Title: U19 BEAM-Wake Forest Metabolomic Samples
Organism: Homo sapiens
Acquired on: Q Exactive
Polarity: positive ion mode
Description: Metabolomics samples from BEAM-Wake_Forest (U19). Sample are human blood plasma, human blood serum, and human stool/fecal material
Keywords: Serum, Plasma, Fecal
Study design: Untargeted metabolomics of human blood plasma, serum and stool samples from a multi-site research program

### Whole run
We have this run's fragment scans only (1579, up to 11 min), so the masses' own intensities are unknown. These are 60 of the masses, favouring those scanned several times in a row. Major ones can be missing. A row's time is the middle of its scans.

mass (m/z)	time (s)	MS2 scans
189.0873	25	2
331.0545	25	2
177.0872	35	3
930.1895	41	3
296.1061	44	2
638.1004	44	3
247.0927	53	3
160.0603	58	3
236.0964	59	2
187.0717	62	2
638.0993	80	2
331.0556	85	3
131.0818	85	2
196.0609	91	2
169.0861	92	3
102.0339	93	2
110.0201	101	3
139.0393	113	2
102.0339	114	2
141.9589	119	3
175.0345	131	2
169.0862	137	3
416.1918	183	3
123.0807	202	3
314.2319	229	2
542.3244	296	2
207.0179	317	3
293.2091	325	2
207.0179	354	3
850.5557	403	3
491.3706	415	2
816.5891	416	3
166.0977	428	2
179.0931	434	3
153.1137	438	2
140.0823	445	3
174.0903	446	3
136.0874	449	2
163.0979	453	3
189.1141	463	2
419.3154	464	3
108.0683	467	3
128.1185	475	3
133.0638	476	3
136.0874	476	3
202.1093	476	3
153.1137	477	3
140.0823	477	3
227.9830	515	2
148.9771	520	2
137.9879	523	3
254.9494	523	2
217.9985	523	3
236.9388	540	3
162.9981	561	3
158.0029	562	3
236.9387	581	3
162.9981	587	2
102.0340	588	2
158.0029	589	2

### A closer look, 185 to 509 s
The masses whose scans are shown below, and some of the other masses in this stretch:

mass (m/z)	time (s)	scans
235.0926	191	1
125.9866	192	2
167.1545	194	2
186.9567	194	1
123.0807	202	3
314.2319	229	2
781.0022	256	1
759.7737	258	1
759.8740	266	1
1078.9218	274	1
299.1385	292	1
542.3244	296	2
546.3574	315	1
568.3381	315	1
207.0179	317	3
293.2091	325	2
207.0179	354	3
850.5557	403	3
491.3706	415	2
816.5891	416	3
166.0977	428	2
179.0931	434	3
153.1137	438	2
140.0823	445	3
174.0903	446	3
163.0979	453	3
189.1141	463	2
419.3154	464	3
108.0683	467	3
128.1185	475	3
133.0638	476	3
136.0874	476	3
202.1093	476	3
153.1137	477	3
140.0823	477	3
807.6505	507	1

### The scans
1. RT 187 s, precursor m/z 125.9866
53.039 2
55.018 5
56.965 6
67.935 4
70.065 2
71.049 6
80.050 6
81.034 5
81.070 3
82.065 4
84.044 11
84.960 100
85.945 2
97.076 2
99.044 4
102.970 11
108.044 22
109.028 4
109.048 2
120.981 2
Reads as calcium adduct ion (CaC3H4NO2+). Confidence 0.65.

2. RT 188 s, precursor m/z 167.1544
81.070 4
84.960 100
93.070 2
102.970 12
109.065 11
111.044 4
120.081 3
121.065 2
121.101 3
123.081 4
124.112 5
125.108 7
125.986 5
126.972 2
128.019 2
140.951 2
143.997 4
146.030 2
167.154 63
Best ion formula, uncertain: C10H19N2+. The call may need more than this one scan. Much of the strong signal is not assigned to this ion.

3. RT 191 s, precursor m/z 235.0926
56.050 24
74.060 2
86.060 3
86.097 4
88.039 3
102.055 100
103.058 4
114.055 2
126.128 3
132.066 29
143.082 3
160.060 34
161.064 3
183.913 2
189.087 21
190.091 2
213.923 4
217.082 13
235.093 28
[M+H]+ of C8H14N2O6, probably Ethylenediaminetriacetic acid, O=C(O)CNCCN(CC(=O)O)CC(=O)O. Confidence 0.71.
Peak formulas, by exact mass: 56.050 C3H6N+; 86.097 C5H12N+; 102.055 C4H8NO2+ (*CCNCC(=O)O); 132.066 C5H10NO3+; 160.060 C6H10NO4+ (*CCN(CC(=O)O)CC(=O)O); 189.087 C7H13N2O4+ loss of CH2O2; 217.082 C8H13N2O5+ loss of H2O; 235.093 C8H15N2O6+ precursor
Possible structures for C8H14N2O6 [M+H]+ (probability): Ethylenediaminetriacetic acid, O=C(O)CNCCN(CC(=O)O)CC(=O)O, p=71%; other, p=29%

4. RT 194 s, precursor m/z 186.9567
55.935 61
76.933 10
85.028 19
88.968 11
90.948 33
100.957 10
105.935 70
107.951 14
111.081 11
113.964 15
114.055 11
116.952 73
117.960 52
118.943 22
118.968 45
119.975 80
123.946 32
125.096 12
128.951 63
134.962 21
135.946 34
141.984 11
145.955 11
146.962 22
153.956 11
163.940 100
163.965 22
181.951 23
Likely inorganic or metal-containing ion. Confidence 0.80.

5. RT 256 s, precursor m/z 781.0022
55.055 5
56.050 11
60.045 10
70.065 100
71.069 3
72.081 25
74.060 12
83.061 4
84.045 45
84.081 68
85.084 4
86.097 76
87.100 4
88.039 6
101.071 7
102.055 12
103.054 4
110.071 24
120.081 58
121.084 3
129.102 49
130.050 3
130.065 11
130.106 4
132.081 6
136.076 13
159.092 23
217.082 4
Fragments with one fitting formula: 159.092 C10H11N2+, 136.076 C8H10NO+, 132.081 C9H10N+, 130.065 C9H8N+, 129.102 C6H13N2O+, 120.081 C8H10N+, 110.071 C5H8N3+, 102.055 C4H8NO2+, 101.071 C4H9N2O+, 88.039 C3H6NO2+, 86.097 C5H12N+, 84.081 C5H10N+, 84.045 C4H6NO+, 74.060 C3H8NO+, 72.081 C4H10N+, 70.065 C4H8N+, 60.045 C2H6NO+, 56.050 C3H6N+. Possible markers: 159.092 (tryptophan immonium), 120.081 (phenylalanine immonium), 110.071 (histidine immonium). Formula: undetermined. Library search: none.

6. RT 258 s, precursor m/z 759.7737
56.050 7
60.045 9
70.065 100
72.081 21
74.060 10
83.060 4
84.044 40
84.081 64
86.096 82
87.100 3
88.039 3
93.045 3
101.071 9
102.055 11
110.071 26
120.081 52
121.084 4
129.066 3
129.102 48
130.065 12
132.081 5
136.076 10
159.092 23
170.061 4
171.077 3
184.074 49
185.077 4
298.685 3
Fragments with one fitting formula: 159.092 C10H11N2+, 136.076 C8H10NO+, 130.065 C9H8N+, 129.102 C6H13N2O+, 120.081 C8H10N+, 110.071 C5H8N3+, 102.055 C4H8NO2+, 101.071 C4H9N2O+, 86.096 C5H12N+, 84.081 C5H10N+, 84.044 C4H6NO+, 74.060 C3H8NO+, 72.081 C4H10N+, 70.065 C4H8N+, 60.045 C2H6NO+, 56.050 C3H6N+. Possible markers: 159.092 (tryptophan immonium), 120.081 (phenylalanine immonium), 110.071 (histidine immonium). Formula: undetermined. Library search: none.

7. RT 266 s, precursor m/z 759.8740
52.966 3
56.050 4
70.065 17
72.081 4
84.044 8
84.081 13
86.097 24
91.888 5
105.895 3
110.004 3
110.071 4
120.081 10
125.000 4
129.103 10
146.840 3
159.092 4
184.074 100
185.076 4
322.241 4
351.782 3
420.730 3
Fragments with one fitting formula: 129.103 C6H13N2O+, 120.081 C8H10N+, 86.097 C5H12N+, 84.081 C5H10N+, 84.044 C4H6NO+, 70.065 C4H8N+. Possible markers: 70.065 (proline immonium). Formula: undetermined. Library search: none.

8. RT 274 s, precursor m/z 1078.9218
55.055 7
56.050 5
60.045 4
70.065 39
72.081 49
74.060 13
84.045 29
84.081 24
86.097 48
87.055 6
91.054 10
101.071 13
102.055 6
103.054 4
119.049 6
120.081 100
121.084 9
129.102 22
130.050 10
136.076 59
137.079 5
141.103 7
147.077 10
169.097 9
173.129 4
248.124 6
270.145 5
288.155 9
Fragments with one fitting formula: 169.097 C8H13N2O2+, 147.077 C5H11N2O3+, 141.103 C7H13N2O+, 136.076 C8H10NO+, 130.050 C5H8NO3+, 129.102 C6H13N2O+, 120.081 C8H10N+, 102.055 C4H8NO2+, 101.071 C4H9N2O+, 91.054 C7H7+, 87.055 C3H7N2O+, 86.097 C5H12N+, 84.081 C5H10N+, 84.045 C4H6NO+, 74.060 C3H8NO+, 72.081 C4H10N+, 70.065 C4H8N+, 55.055 C4H7+. Possible markers: 136.076 (tyrosine immonium), 120.081 (phenylalanine immonium), 86.097 (leucine or isoleucine immonium). Formula: undetermined. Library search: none.

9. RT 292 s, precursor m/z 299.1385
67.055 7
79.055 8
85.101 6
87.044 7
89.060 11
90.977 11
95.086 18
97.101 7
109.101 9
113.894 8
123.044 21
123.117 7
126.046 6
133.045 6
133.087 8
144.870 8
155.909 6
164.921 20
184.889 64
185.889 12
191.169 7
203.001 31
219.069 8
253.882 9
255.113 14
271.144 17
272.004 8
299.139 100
Mass differences fit CO to 271.144. Fragments with one fitting formula: 123.117 C9H15+, 123.044 C7H7O2+, 109.101 C8H13+, 97.101 C7H13+, 95.086 C7H11+, 89.060 C4H9O2+, 87.044 C4H7O2+, 85.101 C6H13+, 79.055 C6H7+, 67.055 C5H7+. Possible markers: 89.060 (polyethylene glycol unit). Formula: undetermined. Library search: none.

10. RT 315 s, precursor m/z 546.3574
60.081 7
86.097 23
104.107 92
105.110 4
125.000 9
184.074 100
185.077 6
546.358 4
Level 3: LPC 20:3 | C28H52NO7P | [M+H]+. Double-bond position and branching are not determined.
Peak formulas, by exact mass: 60.081 C3H10N+; 86.097 C5H12N+; 104.107 C5H14NO+; 125.000 C2H6O4P+; 184.074 C5H15NO4P+; 546.358 C28H53NO7P+ precursor

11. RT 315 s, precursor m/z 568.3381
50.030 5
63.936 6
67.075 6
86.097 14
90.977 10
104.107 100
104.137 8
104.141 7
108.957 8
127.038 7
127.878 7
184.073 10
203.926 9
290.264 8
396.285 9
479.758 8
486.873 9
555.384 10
Elutes with scan 10, and the two masses fit one molecule, C28H52NO7P, as [M+H]+ there and [M+Na]+ here. A weak lead: LPC 20:3, C28H52NO7P, [M+Na]+. This ion alone may not settle the call. Confidence 0.68.
Peak formulas, by exact mass: 86.097 C5H12N+; 104.107 C5H14NO+

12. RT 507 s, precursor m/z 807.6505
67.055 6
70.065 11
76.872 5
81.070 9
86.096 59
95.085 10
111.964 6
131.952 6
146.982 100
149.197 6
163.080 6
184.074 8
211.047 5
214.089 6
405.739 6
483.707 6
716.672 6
Fragments with one fitting formula: 95.085 C7H11+, 86.096 C5H12N+, 81.070 C6H9+, 70.065 C4H8N+, 67.055 C5H7+. Formula: undetermined. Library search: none.

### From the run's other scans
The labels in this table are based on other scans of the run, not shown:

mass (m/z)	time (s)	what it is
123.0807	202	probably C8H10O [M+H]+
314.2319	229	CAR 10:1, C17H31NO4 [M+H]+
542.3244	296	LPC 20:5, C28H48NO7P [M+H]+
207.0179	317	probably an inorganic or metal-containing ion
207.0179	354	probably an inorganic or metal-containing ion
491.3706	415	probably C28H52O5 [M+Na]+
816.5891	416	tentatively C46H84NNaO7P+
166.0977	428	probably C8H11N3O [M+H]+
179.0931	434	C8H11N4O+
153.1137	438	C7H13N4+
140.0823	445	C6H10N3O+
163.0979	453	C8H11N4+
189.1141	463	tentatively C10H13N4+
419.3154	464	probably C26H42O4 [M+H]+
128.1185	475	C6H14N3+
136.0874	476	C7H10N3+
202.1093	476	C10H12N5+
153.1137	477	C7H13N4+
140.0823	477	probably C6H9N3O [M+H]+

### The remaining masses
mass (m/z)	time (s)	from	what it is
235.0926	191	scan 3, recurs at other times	likely Ethylenediaminetriacetic acid, C8H14N2O6 [M+H]+ (perhaps background, or a peak's tail)
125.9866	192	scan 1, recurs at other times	probably a calcium adduct ion (perhaps background, or a peak's tail)
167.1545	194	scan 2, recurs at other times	tentatively C10H19N2+ (the spectrum may be mixed) (perhaps background, or a peak's tail)
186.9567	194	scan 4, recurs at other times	probably an inorganic or metal-containing ion (perhaps background, or a peak's tail)
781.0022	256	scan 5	unknown
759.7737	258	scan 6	unknown
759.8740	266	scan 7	unknown
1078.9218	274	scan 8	unknown
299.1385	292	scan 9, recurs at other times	unknown (perhaps background, or a peak's tail)
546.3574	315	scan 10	LPC 20:3, C28H52NO7P [M+H]+
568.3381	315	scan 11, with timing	probably [M+Na]+ of the molecule that gives 546.3574 (LPC 20:3)
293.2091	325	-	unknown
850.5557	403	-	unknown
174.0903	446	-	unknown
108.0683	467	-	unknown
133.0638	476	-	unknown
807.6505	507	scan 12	unknown

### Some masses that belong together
- At 315 s, 2 masses probably come from one molecule, LPC 20:3 (C28H52NO7P): 546.3574 [M+H]+ and 568.3381 [M+Na]+.